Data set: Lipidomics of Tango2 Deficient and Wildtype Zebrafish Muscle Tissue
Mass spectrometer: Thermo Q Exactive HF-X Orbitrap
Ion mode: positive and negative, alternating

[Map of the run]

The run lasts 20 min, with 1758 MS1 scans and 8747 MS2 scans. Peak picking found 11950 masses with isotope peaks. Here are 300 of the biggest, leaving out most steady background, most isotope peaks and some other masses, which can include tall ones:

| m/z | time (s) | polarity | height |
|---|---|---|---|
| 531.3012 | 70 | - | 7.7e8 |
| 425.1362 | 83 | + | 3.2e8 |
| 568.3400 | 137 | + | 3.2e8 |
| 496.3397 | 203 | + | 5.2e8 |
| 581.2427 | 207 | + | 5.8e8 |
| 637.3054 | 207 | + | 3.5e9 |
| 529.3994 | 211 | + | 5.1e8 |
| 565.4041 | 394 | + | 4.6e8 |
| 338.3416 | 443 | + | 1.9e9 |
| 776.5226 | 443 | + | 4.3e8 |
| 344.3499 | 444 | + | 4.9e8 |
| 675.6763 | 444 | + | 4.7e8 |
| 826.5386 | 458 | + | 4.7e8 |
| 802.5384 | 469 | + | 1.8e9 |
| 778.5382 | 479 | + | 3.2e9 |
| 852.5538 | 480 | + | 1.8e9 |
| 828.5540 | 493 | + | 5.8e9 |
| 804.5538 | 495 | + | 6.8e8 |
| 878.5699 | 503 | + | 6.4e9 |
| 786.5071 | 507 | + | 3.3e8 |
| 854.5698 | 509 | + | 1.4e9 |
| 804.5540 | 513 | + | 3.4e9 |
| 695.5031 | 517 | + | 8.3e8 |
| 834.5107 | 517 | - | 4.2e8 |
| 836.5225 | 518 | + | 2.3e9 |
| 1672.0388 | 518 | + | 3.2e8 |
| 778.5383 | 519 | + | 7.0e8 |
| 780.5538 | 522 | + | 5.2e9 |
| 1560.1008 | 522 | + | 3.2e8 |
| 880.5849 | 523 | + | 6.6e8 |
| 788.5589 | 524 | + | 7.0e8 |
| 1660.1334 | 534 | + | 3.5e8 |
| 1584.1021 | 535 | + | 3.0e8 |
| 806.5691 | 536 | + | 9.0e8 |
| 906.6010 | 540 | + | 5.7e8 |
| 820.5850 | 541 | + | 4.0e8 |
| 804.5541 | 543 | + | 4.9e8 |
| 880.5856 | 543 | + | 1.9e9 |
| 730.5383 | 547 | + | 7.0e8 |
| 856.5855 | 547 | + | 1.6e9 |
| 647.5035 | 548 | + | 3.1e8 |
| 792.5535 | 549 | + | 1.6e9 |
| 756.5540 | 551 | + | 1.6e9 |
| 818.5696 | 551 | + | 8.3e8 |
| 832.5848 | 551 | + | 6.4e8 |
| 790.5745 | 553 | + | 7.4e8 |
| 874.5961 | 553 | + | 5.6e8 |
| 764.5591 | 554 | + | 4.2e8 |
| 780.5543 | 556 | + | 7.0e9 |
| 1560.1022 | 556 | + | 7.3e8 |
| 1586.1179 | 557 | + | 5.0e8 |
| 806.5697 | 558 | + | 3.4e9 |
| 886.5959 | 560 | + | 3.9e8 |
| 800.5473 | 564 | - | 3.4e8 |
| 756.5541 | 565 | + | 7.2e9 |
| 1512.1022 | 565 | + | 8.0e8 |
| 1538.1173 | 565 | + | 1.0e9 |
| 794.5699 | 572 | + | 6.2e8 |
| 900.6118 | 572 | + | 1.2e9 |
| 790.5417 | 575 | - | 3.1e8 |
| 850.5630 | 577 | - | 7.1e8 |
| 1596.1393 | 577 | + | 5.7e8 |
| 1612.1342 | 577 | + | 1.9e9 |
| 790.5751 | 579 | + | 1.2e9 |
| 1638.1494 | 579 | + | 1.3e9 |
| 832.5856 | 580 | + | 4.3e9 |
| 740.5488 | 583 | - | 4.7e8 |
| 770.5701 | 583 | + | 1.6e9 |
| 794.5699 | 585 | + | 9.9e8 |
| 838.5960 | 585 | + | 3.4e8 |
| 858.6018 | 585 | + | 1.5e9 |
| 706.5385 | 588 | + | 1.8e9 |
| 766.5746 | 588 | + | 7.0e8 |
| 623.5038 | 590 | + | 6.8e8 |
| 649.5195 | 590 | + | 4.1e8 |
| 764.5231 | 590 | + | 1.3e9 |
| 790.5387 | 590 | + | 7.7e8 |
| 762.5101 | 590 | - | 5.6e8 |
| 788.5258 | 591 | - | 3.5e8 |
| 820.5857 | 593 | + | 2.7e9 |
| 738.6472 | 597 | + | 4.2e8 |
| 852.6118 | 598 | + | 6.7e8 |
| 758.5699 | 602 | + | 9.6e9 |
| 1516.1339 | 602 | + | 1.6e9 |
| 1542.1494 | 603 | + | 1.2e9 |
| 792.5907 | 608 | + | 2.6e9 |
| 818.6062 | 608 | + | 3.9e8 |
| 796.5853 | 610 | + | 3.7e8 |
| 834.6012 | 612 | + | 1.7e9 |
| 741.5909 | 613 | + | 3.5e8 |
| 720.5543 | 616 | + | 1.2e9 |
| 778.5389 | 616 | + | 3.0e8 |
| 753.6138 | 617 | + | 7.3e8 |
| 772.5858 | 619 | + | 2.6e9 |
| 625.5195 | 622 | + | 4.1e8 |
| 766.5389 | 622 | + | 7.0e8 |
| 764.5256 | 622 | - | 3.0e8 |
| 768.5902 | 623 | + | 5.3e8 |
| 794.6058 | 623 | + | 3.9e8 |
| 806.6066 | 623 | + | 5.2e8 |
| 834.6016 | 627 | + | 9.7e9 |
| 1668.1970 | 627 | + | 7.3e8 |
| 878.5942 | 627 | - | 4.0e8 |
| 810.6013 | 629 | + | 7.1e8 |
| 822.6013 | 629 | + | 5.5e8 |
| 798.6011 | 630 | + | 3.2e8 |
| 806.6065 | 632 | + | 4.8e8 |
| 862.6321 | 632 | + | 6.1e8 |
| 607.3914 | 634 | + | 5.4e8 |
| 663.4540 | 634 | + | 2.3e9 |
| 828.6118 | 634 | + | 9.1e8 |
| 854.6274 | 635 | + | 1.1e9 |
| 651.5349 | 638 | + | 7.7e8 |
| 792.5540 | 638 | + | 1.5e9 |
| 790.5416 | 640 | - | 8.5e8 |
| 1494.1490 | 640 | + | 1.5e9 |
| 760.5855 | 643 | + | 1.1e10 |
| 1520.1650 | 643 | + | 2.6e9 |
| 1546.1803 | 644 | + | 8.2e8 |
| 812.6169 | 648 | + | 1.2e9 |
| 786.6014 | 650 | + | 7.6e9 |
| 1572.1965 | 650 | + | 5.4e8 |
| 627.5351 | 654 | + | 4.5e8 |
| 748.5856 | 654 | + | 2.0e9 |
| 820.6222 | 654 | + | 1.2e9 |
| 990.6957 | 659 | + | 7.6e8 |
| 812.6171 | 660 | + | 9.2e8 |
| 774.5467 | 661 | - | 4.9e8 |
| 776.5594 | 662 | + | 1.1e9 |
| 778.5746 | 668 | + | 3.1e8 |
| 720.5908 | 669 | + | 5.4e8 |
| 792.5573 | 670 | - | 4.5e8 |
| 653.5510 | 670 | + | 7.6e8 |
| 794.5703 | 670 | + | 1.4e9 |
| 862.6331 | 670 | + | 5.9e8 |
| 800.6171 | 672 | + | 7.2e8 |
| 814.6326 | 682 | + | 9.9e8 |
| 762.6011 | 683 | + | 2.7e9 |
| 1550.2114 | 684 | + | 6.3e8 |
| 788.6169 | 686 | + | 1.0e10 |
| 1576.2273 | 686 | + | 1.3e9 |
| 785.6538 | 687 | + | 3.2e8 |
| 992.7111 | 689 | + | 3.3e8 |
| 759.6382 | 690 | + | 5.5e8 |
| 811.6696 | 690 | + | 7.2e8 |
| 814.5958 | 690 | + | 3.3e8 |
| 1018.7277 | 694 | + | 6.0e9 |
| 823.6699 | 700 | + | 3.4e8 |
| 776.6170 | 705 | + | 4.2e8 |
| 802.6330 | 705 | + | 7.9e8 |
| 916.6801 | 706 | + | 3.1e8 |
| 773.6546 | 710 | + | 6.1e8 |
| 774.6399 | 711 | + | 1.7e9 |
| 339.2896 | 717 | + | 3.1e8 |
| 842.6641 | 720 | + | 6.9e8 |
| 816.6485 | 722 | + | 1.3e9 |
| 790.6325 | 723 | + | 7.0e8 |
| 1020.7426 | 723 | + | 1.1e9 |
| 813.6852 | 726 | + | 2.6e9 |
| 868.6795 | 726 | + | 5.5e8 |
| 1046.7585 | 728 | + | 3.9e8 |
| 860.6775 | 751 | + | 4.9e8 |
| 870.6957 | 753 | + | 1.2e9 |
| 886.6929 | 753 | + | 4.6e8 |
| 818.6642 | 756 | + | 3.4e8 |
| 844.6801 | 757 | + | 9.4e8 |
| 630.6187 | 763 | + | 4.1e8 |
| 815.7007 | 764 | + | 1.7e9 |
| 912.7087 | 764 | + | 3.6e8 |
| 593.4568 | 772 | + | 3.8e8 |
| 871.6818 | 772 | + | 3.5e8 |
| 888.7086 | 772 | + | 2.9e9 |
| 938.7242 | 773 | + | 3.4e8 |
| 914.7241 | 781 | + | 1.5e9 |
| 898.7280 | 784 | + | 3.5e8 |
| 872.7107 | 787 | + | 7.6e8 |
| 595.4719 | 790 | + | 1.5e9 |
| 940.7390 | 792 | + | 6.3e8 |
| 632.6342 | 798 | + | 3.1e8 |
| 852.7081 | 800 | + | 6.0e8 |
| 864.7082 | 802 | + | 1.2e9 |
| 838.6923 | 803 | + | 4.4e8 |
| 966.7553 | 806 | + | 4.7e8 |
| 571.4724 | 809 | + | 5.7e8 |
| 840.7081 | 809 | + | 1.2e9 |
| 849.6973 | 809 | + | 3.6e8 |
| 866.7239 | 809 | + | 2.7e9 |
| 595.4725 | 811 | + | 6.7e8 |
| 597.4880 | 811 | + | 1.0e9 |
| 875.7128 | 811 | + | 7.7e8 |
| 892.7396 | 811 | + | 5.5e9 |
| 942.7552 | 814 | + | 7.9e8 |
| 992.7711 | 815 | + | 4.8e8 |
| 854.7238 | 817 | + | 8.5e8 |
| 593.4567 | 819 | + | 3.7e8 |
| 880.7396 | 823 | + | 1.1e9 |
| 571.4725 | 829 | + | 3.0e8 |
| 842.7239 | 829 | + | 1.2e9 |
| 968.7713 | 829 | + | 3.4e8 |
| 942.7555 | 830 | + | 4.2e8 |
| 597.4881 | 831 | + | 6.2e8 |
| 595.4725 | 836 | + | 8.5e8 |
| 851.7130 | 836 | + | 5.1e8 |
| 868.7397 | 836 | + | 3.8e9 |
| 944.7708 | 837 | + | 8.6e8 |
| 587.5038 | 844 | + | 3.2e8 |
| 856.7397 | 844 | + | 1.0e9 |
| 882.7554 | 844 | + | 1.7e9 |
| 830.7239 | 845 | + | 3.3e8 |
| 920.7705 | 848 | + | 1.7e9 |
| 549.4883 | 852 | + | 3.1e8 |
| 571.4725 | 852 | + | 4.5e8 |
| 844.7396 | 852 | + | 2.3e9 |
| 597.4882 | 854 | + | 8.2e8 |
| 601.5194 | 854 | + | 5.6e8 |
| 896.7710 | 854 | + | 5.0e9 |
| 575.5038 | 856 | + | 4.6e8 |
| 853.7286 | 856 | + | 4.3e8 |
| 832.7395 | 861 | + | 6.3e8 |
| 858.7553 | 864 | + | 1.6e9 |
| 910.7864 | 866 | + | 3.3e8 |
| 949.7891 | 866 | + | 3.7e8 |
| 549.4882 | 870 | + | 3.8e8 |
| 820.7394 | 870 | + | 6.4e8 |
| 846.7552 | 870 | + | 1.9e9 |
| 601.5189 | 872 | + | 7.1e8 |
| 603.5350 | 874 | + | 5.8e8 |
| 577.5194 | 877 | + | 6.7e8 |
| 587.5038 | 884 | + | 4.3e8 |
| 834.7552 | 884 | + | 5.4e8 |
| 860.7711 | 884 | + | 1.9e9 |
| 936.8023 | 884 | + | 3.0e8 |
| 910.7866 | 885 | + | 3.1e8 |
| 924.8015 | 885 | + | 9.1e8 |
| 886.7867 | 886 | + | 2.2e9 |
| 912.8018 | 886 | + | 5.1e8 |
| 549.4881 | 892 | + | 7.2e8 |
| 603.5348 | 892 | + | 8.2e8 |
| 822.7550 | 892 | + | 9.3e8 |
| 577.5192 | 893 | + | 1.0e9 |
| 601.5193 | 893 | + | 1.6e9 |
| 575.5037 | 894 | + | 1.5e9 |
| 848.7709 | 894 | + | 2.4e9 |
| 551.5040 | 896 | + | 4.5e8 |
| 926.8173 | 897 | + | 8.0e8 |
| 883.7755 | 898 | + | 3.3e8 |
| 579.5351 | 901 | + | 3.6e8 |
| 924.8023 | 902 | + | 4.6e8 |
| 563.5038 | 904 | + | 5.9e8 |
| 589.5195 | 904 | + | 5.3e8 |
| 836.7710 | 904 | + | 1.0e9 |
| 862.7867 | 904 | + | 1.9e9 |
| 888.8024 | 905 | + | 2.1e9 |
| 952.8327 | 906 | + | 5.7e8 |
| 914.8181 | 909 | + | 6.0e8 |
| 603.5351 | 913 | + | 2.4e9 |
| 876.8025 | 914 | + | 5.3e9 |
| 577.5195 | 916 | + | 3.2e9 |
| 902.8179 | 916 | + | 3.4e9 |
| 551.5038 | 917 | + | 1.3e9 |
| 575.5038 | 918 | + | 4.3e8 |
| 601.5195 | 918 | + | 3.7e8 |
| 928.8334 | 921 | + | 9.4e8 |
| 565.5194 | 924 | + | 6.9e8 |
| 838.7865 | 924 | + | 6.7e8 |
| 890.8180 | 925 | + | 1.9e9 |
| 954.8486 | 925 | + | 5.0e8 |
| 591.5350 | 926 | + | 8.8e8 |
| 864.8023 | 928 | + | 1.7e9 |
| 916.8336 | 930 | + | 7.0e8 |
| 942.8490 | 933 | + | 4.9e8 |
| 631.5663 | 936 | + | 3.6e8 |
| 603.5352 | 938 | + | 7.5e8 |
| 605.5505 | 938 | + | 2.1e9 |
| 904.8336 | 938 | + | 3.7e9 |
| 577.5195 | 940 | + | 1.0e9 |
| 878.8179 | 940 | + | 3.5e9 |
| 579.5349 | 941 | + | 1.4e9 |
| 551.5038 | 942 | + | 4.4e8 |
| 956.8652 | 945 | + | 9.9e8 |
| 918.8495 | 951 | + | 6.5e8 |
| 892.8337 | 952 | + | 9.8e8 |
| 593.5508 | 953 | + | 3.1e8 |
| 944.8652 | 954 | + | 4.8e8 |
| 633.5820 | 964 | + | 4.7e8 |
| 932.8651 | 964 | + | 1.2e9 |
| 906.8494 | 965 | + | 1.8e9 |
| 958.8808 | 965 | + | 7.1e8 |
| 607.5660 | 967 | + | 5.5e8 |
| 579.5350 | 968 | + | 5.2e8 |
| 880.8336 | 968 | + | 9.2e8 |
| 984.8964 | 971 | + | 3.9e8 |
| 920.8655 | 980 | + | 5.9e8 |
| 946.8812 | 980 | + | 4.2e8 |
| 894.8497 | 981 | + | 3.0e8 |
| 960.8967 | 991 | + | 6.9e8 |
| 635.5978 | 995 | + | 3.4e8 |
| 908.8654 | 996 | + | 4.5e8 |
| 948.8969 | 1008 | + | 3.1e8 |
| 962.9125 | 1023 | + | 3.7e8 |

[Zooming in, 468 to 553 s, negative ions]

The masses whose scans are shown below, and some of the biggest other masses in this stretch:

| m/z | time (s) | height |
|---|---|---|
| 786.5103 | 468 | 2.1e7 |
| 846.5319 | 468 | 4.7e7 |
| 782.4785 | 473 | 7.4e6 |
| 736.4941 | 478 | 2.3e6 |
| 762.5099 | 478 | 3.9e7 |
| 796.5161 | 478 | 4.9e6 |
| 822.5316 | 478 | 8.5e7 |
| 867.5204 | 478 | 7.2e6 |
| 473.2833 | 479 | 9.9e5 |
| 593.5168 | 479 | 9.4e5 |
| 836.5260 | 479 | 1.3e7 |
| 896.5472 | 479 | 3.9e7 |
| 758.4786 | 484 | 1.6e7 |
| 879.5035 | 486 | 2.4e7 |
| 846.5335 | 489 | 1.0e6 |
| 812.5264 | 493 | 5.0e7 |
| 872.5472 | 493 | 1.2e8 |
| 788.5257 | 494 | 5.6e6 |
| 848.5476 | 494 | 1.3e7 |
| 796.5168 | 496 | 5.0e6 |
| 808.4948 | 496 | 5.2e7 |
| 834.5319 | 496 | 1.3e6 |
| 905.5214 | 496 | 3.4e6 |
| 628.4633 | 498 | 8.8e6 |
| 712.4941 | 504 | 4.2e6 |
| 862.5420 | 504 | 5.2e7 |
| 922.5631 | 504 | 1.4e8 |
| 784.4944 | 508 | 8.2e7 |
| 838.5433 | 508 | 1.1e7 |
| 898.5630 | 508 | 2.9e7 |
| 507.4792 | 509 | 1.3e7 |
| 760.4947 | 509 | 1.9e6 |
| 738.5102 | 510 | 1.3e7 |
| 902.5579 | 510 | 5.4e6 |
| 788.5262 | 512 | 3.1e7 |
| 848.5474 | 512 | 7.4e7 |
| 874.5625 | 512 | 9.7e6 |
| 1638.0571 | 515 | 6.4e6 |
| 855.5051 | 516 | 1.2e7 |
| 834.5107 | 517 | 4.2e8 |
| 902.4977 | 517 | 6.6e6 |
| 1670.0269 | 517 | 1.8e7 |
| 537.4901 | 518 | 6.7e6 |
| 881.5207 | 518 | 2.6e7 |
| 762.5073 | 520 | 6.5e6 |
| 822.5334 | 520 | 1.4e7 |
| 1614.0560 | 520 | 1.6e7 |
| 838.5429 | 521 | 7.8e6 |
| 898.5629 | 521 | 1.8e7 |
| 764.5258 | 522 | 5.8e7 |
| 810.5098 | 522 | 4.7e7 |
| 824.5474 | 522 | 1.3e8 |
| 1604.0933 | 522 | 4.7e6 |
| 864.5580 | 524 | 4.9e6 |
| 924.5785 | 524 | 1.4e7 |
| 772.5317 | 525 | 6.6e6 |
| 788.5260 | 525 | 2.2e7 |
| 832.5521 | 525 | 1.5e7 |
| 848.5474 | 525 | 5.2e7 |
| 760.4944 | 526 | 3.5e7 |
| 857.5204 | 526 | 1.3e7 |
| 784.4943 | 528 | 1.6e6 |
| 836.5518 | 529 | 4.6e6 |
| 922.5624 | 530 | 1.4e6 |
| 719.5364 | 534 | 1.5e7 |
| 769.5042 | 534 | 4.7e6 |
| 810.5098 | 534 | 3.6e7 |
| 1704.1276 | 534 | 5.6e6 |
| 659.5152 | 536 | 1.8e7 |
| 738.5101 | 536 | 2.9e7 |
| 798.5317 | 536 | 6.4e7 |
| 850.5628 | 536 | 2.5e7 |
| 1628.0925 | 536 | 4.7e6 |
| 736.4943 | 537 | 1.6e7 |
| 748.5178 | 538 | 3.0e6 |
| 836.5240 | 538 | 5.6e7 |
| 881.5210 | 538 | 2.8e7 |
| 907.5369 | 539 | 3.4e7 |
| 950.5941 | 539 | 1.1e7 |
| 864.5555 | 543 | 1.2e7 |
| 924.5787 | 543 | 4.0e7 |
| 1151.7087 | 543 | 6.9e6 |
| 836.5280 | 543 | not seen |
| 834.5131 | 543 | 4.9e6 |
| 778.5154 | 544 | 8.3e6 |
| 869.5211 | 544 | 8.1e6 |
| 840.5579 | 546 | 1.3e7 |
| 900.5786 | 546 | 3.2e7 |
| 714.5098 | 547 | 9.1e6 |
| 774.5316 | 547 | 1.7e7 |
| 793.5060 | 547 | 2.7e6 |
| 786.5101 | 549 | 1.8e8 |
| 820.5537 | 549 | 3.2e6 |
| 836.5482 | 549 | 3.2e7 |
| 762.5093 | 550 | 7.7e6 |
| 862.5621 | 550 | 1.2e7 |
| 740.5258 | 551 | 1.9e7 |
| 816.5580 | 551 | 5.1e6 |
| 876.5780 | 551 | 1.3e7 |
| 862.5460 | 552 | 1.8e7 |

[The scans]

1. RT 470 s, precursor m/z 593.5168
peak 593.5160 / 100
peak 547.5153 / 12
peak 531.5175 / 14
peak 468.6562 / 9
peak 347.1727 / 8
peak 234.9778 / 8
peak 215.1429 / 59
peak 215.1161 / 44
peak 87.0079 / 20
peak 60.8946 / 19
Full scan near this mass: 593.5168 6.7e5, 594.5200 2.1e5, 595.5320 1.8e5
Ion formula probably C37H69O5-. A better scan would help confirm this.

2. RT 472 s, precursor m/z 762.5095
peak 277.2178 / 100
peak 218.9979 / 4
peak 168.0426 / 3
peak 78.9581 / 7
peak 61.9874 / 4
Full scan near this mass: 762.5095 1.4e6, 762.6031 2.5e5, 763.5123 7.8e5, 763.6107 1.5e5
Likely formula C43H74NO8P ([M-H]-, ion C43H73NO8P-). Confidence 0.86.
Chance of each structure for C43H74NO8P [M-H]-: CCC=CCC=CCC=CCCCCCCCC(=O)OCC(COP(=O)(O)OCCN(C)C)OC(=O)CCCCC=CCC=CCC=CCCCCC (11%); other (89%)
Peaks: 277.2178 C18H29O2-

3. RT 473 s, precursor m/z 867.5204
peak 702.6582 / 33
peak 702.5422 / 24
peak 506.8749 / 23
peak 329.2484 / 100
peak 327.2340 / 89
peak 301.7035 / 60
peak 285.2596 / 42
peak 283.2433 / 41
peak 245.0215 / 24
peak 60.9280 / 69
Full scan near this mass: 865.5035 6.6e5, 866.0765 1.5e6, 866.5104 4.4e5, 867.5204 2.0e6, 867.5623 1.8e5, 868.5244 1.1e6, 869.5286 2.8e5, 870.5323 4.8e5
Composition C50H76O10P-; not identified further.

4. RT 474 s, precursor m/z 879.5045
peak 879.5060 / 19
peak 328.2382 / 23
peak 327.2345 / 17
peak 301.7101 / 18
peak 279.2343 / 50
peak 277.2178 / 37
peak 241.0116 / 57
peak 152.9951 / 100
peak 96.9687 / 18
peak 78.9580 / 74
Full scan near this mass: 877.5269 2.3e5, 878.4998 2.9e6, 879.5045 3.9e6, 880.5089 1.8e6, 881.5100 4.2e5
[M-H]- of PI 38:7, C47H77O13P (rule-based lipid annotation).
Peaks: 879.5060 precursor; 327.2345 C22H31O2-; 279.2343 C18H31O2-; 277.2178 C18H29O2-

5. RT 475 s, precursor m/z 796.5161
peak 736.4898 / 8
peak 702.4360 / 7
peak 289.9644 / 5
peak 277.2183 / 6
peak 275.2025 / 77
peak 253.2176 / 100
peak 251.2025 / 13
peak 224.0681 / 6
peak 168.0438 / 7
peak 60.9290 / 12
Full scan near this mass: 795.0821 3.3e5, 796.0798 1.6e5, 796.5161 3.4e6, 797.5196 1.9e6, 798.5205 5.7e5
Likely formula C42H74NO8P ([M+HCOO]-, ion C43H75NO10P-). Confidence 0.91.
Peaks: 702.4360 C36H65NO10P-; 277.2183 C18H29O2-; 275.2025 C18H27O2-; 253.2176 C16H29O2-; 251.2025 C16H27O2-; 168.0438 C4H11NO4P-

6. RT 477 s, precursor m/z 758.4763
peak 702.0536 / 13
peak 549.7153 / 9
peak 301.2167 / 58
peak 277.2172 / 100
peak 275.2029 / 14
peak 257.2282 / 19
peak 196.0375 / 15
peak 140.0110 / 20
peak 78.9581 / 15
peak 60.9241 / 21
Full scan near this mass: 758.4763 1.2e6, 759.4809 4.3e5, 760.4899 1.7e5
Composition C41H70NNaO8P-; not identified further. Another ion of the same compound would help confirm this.

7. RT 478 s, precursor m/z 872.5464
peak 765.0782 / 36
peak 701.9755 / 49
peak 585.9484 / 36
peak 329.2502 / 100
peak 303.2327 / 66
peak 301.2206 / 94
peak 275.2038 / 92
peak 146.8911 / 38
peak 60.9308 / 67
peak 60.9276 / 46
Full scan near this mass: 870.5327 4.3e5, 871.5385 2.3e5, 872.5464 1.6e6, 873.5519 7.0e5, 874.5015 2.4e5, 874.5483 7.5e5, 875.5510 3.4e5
Ion formula probably C49H79NO10P-.

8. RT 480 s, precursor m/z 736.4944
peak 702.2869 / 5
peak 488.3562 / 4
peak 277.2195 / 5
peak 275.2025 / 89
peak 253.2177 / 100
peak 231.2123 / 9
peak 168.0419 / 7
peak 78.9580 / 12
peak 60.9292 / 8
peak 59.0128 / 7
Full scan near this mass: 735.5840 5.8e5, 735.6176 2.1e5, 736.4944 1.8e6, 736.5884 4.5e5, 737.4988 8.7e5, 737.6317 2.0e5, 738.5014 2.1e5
Likely formula C41H72NO8P ([M-H]-, ion C41H71NO8P-). Confidence 0.98.
Chance of each structure for C41H72NO8P [M-H]-: CCC=CCC=CCC=CCC=CCCCCC(=O)OC(COC(=O)CCCCCCCC=CCCCCCC)COP(=O)(O)OCCN(C)C (25%); CCC=CCC=CCC=CCC=CCCCCC(=O)OCC(COP(=O)(O)OCCN(C)C)OC(=O)CCCCCCCC=CCCCCCC (12%); other (63%)
Peaks: 277.2195 C18H29O2-; 275.2025 C18H27O2-; 253.2177 C16H29O2-; 231.2123 C17H27-

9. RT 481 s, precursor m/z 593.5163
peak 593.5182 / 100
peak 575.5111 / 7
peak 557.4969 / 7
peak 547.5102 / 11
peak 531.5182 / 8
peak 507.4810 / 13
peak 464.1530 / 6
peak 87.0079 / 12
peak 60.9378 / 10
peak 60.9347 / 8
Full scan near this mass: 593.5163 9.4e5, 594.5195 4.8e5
Ion formula probably C37H69O5-.

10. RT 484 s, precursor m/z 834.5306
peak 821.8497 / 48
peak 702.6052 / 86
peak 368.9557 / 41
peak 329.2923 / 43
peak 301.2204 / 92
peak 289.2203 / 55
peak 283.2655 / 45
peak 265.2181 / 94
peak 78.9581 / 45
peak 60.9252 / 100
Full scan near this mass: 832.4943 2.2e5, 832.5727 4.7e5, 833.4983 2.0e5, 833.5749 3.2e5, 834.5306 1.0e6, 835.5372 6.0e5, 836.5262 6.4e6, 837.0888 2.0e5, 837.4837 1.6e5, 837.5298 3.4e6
Ion formula probably C46H77NO10P-.

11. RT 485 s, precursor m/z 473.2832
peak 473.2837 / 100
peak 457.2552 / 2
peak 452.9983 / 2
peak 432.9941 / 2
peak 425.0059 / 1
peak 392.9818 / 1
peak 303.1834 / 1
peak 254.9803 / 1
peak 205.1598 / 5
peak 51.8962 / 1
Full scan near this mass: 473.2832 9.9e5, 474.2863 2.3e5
Ion formula probably C28H42O4P-.

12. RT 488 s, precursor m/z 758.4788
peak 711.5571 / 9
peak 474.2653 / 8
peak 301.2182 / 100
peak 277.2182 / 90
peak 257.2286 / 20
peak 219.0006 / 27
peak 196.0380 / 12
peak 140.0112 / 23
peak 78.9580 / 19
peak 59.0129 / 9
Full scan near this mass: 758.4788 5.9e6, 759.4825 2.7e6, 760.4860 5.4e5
Fragments are those of a phosphatidylethanolamine. Mass fits PE 18:3_20:5, C43H70NO8P, as [M-H]-. Chain lengths come from the fragments; sn-positions and double-bond positions are open.
Peaks: 474.2653 C23H41NO7P-; 301.2182 C20H29O2-; 277.2182 C18H29O2-; 257.2286 C19H29-; 196.0380 C5H11NO5P-; 140.0112 C6H4O4-•

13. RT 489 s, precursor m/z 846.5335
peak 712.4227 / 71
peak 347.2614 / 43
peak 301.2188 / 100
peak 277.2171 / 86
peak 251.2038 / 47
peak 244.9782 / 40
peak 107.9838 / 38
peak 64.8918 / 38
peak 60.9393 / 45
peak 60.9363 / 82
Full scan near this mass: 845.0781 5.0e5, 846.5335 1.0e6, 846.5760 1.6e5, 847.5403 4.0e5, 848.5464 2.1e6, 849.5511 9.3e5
Ion formula probably C47H77NO10P-. A better scan would help confirm this.

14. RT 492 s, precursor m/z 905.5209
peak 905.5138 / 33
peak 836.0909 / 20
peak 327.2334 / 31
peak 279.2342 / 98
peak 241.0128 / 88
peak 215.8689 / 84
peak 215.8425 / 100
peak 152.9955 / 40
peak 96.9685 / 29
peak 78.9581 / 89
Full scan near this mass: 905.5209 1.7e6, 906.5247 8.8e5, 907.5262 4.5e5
Lipid: PI 18:2_22:6 (C49H79O13P, [M-H]-). Double-bond positions are not determined.
Peaks: 905.5138 precursor; 327.2334 C22H31O2-; 279.2342 C18H31O2-; 241.0128 C6H10O8P-

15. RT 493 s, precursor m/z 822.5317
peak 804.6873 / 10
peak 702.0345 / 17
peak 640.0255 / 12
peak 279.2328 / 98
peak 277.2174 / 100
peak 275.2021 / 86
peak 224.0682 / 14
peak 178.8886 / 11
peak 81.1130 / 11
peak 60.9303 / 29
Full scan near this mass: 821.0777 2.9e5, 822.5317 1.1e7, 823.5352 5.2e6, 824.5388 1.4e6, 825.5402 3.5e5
Ion formula probably C45H77NO10P-. A better scan would help confirm this.

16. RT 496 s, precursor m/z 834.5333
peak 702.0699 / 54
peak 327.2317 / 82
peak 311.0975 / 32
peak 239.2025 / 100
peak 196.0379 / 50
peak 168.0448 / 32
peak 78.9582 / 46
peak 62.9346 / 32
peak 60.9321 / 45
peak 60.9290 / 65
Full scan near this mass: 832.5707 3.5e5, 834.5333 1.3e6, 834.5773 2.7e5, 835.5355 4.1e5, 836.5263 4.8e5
Ion formula probably C46H77NO10P-. A better scan would help confirm this.

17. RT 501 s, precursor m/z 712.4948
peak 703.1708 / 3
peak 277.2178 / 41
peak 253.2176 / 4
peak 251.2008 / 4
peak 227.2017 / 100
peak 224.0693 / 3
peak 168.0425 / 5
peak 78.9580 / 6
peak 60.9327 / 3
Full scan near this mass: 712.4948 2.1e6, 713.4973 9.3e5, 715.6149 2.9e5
Likely formula C39H72NO8P ([M-H]-, ion C39H71NO8P-). Confidence 0.97.
Chance of each structure for C39H72NO8P [M-H]-: CCC=CCC=CCC=CCCCCCCCC(=O)OC(COC(=O)CCCCCCCCCCCCC)COP(=O)(O)OCCN(C)C (25%); CCC=CCC=CCC=CCCCCCCCC(=O)OCC(COP(=O)(O)OCCN(C)C)OC(=O)CCCCCCCCCCCCC (15%); other (60%)
Peaks: 277.2178 C18H29O2-; 227.2017 C14H27O2-

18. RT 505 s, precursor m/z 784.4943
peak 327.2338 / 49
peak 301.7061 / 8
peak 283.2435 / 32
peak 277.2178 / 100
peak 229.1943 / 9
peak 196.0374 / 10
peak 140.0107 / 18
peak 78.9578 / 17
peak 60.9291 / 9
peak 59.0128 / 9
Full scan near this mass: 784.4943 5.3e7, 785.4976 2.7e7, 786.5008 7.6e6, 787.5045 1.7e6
Likely formula C45H72NO8P ([M-H]-, ion C45H71NO8P-). A better scan would help confirm this. Confidence 0.93.
Peaks: 327.2338 C22H31O2-; 283.2435 C21H31-; 277.2178 C18H29O2-

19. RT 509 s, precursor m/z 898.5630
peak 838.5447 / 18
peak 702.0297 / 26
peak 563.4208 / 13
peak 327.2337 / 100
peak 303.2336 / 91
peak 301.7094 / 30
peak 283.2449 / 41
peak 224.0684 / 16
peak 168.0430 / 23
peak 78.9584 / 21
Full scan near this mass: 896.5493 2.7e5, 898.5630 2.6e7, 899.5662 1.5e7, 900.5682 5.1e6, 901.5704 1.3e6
phosphatidylcholine; PC 20:4_22:6; C50H80NO8P; [M+HCOO]-.
Peaks: 838.5447 C49H77NO8P-; 327.2337 C22H31O2-; 303.2336 C20H31O2-; 283.2449 C21H31-; 168.0430 C4H11NO4P-

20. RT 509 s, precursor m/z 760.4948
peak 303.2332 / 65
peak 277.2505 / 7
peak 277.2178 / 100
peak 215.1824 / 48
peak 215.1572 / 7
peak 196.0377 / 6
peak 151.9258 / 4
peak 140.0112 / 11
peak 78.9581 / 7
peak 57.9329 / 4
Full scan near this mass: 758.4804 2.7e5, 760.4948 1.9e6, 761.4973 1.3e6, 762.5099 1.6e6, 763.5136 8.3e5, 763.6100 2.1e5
Level 3: PE 18:3_20:4 | C43H72NO8P | [M-H]-.
Peaks: 277.2178 C18H29O2-; 215.1824 C16H23-; 140.0112 C6H4O4-•

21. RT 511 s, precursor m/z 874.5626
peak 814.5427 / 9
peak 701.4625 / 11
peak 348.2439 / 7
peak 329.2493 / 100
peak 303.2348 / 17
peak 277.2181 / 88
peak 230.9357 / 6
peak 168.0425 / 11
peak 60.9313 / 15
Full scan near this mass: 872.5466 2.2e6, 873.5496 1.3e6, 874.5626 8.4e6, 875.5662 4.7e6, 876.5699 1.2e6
Fragments are those of a phosphatidylcholine. Mass fits PC 18:3_22:5, C48H80NO8P, as [M+HCOO]-.
Peaks: 814.5427 C47H77NO8P-; 329.2493 C22H33O2-; 303.2348 C20H31O2-; 277.2181 C18H29O2-

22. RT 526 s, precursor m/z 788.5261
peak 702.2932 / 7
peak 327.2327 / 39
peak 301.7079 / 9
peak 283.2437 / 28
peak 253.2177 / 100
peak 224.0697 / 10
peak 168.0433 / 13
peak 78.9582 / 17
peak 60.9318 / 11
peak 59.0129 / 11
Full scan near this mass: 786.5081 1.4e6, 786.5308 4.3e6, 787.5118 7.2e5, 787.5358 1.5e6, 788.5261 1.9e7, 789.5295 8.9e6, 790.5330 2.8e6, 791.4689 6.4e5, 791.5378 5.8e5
Likely formula C45H76NO8P ([M-H]-, ion C45H75NO8P-). Confidence 0.97. Class: Glycerophospholipids.
Chance of each structure for C45H76NO8P [M-H]-: CCC=CCC=CCC=CCC=CCC=CCC=CCCC(=O)OC(COC(=O)CCCCCCCC=CCCCCCC)COP(=O)(O)OCCN(C)C (25%); CCC=CCC=CCC=CCC=CCC=CCC=CCCC(=O)OCC(COP(=O)(O)OCCN(C)C)OC(=O)CCCCCCCC=CCCCCCC (20%); other (55%)
Peaks: 327.2327 C15H36O5P-; 283.2437 C21H31-; 253.2177 C16H29O2-; 224.0697 C7H15NO5P-; 168.0433 C4H11NO4P-

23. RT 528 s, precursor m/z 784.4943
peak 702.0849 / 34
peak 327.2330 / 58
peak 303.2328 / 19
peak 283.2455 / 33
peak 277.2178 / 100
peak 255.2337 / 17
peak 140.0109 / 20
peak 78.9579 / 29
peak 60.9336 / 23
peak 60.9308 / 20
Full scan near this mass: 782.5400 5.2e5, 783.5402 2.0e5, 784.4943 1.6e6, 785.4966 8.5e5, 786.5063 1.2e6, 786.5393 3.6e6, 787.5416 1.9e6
Likely formula C45H72NO8P ([M-H]-, ion C45H71NO8P-).

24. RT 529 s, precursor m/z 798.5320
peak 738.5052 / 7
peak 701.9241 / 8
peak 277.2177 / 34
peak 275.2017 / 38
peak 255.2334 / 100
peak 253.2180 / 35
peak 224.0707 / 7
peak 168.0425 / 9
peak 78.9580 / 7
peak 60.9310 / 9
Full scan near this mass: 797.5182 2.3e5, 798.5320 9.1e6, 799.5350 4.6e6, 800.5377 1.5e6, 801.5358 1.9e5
Likely formula C42H76NO8P ([M+HCOO]-, ion C43H77NO10P-). Confidence 0.80. Class: Glycerophospholipids.
Peaks: 277.2177 C18H29O2-; 255.2334 C16H31O2-; 253.2180 C16H29O2-; 224.0707 C7H15NO5P-

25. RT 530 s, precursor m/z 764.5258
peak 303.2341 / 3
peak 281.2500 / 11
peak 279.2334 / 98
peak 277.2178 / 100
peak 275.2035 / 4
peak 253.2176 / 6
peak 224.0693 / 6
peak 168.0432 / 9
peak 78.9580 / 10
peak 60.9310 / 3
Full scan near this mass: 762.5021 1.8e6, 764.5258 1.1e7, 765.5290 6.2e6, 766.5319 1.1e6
Likely formula C43H76NO8P ([M-H]-, ion C43H75NO8P-). Confidence 0.93.
Peaks: 281.2500 C18H33O2-; 279.2334 C18H31O2-; 277.2178 C18H29O2-; 253.2176 C16H29O2-; 168.0432 C4H11NO4P-

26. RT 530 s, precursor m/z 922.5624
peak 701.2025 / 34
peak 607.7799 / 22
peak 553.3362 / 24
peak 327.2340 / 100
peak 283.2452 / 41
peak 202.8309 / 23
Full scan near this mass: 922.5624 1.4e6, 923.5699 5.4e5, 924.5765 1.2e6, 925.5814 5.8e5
Ion formula probably C51H82NNaO10P-. Another ion of the same compound would help confirm this. Confidence 0.79.
Peaks: 553.3362 C33H48NO4P-•; 327.2340 C22H31O2-; 283.2452 C21H31-

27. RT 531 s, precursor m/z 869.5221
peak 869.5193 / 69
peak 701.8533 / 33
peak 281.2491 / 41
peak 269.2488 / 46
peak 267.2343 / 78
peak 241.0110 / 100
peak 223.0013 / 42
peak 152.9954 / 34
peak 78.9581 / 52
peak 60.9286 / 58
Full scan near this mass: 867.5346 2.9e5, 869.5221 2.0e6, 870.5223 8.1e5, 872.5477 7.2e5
Ion formula probably C46H78O13P-.

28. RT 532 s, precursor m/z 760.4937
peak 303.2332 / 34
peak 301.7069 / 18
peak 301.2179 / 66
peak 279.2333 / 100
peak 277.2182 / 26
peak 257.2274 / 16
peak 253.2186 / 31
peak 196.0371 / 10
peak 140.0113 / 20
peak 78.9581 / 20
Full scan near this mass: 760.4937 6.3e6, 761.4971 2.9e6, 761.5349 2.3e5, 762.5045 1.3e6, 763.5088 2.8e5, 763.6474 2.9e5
[M-H]- of PE 38:7, C43H72NO8P (rule-based lipid annotation). Sum composition; the individual chains are not resolved.
Peaks: 301.2179 C20H29O2-; 279.2333 C18H31O2-; 277.2182 C18H29O2-; 253.2186 C16H29O2-; 140.0113 C6H4O4-•

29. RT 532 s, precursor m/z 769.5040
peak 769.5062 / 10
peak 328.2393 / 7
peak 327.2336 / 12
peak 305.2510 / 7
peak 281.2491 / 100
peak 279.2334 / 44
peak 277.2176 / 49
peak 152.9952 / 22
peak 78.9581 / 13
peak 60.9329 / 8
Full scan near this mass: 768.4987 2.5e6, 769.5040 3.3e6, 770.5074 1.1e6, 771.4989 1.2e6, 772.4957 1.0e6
phosphatidylglycerol (or its isomer BMP); PG 36:4; C42H75O10P; [M-H]-.
Peaks: 769.5062 precursor; 327.2336 C22H31O2-; 305.2510 C20H33O2-; 281.2491 C18H33O2-; 279.2334 C18H31O2-; 277.2176 C18H29O2-

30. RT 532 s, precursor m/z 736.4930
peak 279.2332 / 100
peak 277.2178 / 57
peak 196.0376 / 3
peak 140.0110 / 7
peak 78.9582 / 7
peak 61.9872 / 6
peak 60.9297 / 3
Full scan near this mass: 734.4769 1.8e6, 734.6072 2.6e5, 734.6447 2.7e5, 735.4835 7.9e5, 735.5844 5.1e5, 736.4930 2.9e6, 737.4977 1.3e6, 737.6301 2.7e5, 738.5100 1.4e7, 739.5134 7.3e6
[M-H]- of PE 18:2_18:3, C41H72NO8P (rule-based lipid annotation).
Peaks: 279.2332 C18H31O2-; 277.2178 C18H29O2-

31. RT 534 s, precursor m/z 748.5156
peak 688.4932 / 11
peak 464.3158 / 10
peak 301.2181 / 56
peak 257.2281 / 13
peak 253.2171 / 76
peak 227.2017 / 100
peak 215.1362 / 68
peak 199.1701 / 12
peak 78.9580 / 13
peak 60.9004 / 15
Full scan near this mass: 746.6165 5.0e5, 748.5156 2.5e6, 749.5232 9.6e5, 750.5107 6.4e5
Level 3: PC 14:0_16:1 | C38H74NO8P | [M+HCOO]-.
Peaks: 688.4932 C37H71NO8P-; 464.3158 C23H47NO6P-; 301.2181 C20H29O2-; 257.2281 C19H29-; 227.2017 C14H27O2-

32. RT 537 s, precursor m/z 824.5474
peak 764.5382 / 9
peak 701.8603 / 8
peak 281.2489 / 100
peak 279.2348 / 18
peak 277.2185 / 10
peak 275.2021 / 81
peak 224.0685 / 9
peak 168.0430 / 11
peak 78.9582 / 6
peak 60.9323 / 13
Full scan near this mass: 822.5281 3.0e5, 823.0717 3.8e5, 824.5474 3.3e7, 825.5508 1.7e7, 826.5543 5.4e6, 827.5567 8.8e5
Likely formula C44H78NO8P ([M+HCOO]-, ion C45H79NO10P-). Confidence 0.74.
Peaks: 281.2489 C18H33O2-; 279.2348 C18H31O2-; 277.2185 C18H29O2-; 275.2021 C18H27O2-; 168.0430 C4H11NO4P-

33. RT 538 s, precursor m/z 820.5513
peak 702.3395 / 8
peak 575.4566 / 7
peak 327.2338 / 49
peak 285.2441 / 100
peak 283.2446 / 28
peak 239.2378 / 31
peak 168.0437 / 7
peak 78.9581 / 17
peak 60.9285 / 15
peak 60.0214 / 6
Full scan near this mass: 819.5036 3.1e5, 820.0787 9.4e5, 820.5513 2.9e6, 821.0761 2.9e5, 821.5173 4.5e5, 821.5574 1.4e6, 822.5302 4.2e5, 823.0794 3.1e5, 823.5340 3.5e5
Likely the lipid PS O-40:6 (C46H80NO9P, [M-H]-). Confidence 0.75.
Peaks: 327.2338 C22H31O2-; 285.2441 C17H33O3-; 283.2446 C21H31-; 168.0437 C4H11NO4P-

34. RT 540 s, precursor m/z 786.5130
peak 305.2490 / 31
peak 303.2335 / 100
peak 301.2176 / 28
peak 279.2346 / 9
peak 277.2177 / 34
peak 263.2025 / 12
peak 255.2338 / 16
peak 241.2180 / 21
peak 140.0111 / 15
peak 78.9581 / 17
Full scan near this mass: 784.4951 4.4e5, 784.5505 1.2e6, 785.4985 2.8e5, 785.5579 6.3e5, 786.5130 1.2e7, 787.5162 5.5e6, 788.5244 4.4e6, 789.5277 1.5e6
Ion formula probably C45H73NO8P-. Confidence 0.61.
Peaks: 305.2490 C20H33O2-; 303.2335 C20H31O2-; 301.2176 C20H29O2-; 279.2346 C18H31O2-; 277.2177 C18H29O2-; 263.2025 C17H27O2-; 255.2338 C16H31O2-; 241.2180 C15H29O2-

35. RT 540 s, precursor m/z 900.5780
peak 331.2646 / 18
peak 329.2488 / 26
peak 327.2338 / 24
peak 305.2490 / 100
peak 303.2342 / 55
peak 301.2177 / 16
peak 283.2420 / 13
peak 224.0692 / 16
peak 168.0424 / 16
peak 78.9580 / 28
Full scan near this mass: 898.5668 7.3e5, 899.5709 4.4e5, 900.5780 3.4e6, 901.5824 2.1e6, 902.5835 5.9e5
Ion formula probably C51H83NO10P-. Confidence 0.66.
Peaks: 331.2646 C22H35O2-; 327.2338 C22H31O2-; 305.2490 C20H33O2-; 303.2342 C20H31O2-; 301.2177 C20H29O2-; 224.0692 C11H12O5-•

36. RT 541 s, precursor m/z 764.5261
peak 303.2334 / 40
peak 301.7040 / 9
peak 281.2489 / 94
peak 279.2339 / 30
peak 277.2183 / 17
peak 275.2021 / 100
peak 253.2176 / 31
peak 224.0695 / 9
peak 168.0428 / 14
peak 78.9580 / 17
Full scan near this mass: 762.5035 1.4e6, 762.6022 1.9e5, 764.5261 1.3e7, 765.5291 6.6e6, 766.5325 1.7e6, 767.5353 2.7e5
Likely formula C43H76NO8P ([M-H]-, ion C43H75NO8P-). Confidence 0.94.
Chance of each structure for C43H76NO8P [M-H]-: CCC=CCC=CCC=CCC=CCCCCC(=O)OC(COC(=O)CCCCCCCCCC=CCCCCCC)COP(=O)(O)OCCN(C)C (23%); other (77%)
Peaks: 303.2334 C20H31O2-; 281.2489 C18H33O2-; 279.2339 C18H31O2-; 277.2183 C18H29O2-; 275.2021 C18H27O2-; 253.2176 C16H29O2-; 224.0695 C7H15NO5P-; 168.0428 C8H8O4-•

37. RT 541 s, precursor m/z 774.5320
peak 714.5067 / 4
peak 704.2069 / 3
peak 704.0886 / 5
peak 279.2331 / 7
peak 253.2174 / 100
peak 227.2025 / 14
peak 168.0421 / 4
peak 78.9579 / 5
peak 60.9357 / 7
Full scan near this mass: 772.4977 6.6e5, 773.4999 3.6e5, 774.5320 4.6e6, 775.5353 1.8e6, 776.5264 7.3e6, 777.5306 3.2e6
Level 3: PC 16:1_16:1 | C40H76NO8P | [M+HCOO]-.
Peaks: 227.2025 C14H27O2-

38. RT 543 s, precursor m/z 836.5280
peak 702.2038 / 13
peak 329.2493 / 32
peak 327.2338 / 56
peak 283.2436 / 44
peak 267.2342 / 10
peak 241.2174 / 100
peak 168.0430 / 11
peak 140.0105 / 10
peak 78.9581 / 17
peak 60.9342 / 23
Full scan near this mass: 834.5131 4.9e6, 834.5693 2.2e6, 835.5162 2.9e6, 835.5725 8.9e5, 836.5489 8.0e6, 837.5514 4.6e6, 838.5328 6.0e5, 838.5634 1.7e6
Composition C49H75NO8P-; not identified further.

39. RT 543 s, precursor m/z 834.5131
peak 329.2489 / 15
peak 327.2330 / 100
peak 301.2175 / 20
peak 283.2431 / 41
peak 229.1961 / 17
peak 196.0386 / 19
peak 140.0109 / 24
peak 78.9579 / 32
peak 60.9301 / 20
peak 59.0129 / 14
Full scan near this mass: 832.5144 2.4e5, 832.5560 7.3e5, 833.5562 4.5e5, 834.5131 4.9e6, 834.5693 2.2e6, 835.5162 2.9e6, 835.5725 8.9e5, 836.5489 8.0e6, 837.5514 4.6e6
Likely formula C49H74NO8P ([M-H]-, ion C49H73NO8P-).

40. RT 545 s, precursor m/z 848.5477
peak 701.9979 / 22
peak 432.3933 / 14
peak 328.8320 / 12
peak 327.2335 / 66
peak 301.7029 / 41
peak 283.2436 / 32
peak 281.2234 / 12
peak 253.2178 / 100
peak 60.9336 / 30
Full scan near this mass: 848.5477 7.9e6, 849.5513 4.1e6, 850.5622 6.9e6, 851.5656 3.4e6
Ion formula probably C47H79NO10P-. A better scan would help confirm this. Confidence 0.70.
Peaks: 327.2335 C22H31O2-; 283.2436 C21H31-; 253.2178 C16H29O2-

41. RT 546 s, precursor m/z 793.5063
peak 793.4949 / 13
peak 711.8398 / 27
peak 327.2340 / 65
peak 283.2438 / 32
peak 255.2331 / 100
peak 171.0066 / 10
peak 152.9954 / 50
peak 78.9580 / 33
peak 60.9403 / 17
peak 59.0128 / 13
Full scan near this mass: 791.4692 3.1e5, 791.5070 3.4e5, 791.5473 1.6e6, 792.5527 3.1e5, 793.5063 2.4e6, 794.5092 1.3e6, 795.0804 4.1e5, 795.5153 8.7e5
Lipid: PG 16:0_22:6 (C44H75O10P, [M-H]-). Double-bond positions are not determined.
Peaks: 327.2340 C22H31O2-; 283.2438 C21H31-; 255.2331 C16H31O2-; 171.0066 C3H8O6P-

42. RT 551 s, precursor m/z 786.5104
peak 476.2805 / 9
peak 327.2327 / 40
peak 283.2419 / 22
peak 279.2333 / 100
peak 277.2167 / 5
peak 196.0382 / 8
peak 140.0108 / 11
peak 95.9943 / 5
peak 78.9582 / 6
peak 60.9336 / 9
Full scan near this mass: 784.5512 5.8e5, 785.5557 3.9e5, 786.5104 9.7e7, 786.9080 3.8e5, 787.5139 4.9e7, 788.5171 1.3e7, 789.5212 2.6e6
PE 18:2_22:6, C45H74NO8P, [M-H]-; phosphatidylethanolamine by its class-specific fragments.
Peaks: 476.2805 C23H43NO7P-; 327.2327 C15H36O5P-; 279.2333 C18H31O2-; 196.0382 C5H11NO5P-

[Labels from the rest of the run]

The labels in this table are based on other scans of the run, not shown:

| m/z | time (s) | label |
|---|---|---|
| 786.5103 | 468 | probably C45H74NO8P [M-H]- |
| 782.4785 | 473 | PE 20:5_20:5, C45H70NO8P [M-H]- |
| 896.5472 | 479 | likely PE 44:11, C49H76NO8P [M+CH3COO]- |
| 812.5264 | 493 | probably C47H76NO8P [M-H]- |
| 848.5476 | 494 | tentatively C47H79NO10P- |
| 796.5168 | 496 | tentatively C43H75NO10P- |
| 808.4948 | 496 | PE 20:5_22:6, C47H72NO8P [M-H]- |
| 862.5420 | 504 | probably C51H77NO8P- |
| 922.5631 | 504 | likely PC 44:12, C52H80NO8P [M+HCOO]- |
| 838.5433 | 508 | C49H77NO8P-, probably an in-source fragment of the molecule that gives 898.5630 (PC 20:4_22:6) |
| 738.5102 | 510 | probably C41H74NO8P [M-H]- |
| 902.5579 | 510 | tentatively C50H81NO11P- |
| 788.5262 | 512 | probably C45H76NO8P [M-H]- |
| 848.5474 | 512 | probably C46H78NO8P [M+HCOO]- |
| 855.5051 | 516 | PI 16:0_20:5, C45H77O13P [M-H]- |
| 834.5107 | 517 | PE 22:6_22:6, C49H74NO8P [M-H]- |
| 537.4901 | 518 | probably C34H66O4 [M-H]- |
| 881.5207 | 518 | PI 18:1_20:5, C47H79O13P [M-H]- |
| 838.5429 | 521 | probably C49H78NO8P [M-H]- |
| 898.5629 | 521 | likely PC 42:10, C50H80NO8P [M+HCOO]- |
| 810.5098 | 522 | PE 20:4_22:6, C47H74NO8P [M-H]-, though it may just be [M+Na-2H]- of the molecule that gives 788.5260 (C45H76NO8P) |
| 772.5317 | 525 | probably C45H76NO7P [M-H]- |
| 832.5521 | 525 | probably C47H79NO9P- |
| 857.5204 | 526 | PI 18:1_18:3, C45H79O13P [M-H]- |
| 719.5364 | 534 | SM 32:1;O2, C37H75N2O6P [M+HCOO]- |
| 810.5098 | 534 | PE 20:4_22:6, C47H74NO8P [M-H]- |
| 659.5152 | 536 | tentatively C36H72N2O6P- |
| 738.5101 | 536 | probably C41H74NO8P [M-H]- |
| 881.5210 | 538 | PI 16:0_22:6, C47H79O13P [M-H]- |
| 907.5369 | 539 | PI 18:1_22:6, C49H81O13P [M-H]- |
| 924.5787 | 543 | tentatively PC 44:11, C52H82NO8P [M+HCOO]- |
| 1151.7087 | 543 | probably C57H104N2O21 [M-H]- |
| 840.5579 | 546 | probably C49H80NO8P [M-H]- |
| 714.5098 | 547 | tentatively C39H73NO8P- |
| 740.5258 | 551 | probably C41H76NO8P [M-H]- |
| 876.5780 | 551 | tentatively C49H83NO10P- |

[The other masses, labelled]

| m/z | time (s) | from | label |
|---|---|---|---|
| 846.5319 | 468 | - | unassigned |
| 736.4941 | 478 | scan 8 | probably C41H72NO8P [M-H]- |
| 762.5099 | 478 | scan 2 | probably C43H74NO8P [M-H]- |
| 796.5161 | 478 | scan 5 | probably C42H74NO8P [M+HCOO]- |
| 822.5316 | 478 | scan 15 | tentatively C45H77NO10P- |
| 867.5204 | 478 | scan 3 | probably C50H76O10P- |
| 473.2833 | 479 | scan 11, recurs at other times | tentatively C28H42O4P- (perhaps background, or a peak's tail) |
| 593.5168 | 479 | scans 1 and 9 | tentatively C37H69O5- |
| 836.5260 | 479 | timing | probably [M-H]- of the molecule that gives 896.5472 (likely PE 44:11) |
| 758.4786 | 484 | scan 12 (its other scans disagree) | PE 18:3_20:5, C43H70NO8P [M-H]- |
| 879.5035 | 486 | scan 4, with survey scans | probably an isotope peak of 878.5002, and not the ion that its scan alone suggests |
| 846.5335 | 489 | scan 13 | tentatively C47H77NO10P- |
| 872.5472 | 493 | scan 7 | tentatively C49H79NO10P- |
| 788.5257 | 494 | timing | probably [M-H]- of the molecule that gives 848.5476 (tentatively C45H76NO8P) |
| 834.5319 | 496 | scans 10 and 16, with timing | probably [M+HCOO]- of the molecule that gives 848.5476 (tentatively C45H76NO8P) |
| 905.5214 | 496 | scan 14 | PI 18:2_22:6, C49H79O13P [M-H]- |
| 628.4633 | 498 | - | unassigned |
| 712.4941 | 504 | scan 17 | probably C39H72NO8P [M-H]- |
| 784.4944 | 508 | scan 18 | probably C45H72NO8P [M-H]- |
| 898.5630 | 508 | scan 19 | PC 20:4_22:6, C50H80NO8P [M+HCOO]- |
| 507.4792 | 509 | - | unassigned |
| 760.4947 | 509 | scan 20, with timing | PE 18:3_20:4, C43H72NO8P [M-H]-, though it may just be [M+Na-2H]- of the molecule that gives 738.5102 (C41H74NO8P) |
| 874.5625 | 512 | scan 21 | PC 18:3_22:5, C48H80NO8P [M+HCOO]- |
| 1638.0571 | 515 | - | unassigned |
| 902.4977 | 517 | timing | probably [M-H+HCOONa]- of the molecule that gives 834.5107 (PE 22:6_22:6) |
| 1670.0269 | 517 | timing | probably [2M-H]- of the molecule that gives 834.5107 (PE 22:6_22:6) |
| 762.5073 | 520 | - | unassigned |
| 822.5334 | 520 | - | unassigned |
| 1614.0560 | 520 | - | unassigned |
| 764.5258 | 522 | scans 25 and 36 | probably C43H76NO8P [M-H]- |
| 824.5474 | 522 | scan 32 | probably C44H78NO8P [M+HCOO]- |
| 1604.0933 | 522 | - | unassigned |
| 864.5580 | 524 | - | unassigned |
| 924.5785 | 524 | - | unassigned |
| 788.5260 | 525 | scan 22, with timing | probably [M-H]- of the molecule that gives 848.5474 (tentatively C45H76NO8P) |
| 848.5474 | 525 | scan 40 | tentatively C47H79NO10P-, which with 788.5260 fits [M+CH3COO]- of C45H76NO8P |
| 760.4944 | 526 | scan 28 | PE 38:7, C43H72NO8P [M-H]- |
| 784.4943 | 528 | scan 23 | probably C45H72NO8P [M-H]- |
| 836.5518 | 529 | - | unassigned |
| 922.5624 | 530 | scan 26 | tentatively C51H82NNaO10P- |
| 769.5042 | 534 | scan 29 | PG 36:4 or its isomer BMP, C42H75O10P [M-H]- |
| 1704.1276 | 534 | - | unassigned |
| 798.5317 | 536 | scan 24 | probably C42H76NO8P [M+HCOO]- |
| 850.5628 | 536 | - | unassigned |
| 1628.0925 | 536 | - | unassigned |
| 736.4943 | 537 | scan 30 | PE 18:2_18:3, C41H72NO8P [M-H]- |
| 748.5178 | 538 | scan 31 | PC 14:0_16:1, C38H74NO8P [M+HCOO]- |
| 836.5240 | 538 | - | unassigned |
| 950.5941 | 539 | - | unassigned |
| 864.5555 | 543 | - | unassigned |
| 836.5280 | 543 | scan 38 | probably C49H75NO8P- (not in the survey scan, so doubtful) |
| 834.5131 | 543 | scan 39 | probably C49H74NO8P [M-H]- |
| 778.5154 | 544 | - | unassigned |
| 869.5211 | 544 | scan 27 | tentatively C46H78O13P- |
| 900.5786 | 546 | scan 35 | tentatively C51H83NO10P- |
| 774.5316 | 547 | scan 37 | PC 16:1_16:1, C40H76NO8P [M+HCOO]- |
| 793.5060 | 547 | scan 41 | PG 16:0_22:6 or its isomer BMP, C44H75O10P [M-H]- |
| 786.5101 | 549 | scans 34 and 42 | PE 18:2_22:6, C45H74NO8P [M-H]- |
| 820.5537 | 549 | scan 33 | likely PS O-40:6, C46H80NO9P [M-H]- |
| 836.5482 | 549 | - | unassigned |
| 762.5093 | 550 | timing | probably [M+Na-2H]- of the molecule that gives 740.5258 (C41H76NO8P) |
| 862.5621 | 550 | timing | probably [M+HCOO]- of the molecule that gives 876.5780 (tentatively C47H80NO8P) |
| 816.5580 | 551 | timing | probably [M-H]- of the molecule that gives 876.5780 (tentatively C47H80NO8P) |
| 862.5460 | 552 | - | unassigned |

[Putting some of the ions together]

- At 479 s, 2 masses probably come from one molecule, likely PE 44:11 (C49H76NO8P): 896.5472 [M+CH3COO]- and 836.5260 [M-H]-.
- At 494 s, 3 masses probably come from one molecule, C45H76NO8P: 848.5476 [M+CH3COO]-, 788.5257 [M-H]- and 834.5319 [M+HCOO]-.
- At 508 s, 2 masses probably come from one molecule, PC 20:4_22:6 (C50H80NO8P): 898.5630 [M+HCOO]- and 838.5433 fragment.
- At 517 s, 3 masses probably come from one molecule, PE 22:6_22:6 (C49H74NO8P): 834.5107 [M-H]-, 902.4977 [M-H+HCOONa]- and 1670.0269 [2M-H]-.
- At 525 s, 2 masses probably come from one molecule, C45H76NO8P: 848.5474 [M+CH3COO]- and 788.5260 [M-H]-.
- At 551 s, 2 masses probably come from one molecule, C41H76NO8P: 740.5258 [M-H]- and 762.5093 [M+Na-2H]-.
- At 551 s, 3 masses probably come from one molecule, C47H80NO8P: 876.5780 [M+CH3COO]-, 816.5580 [M-H]- and 862.5621 [M+HCOO]-.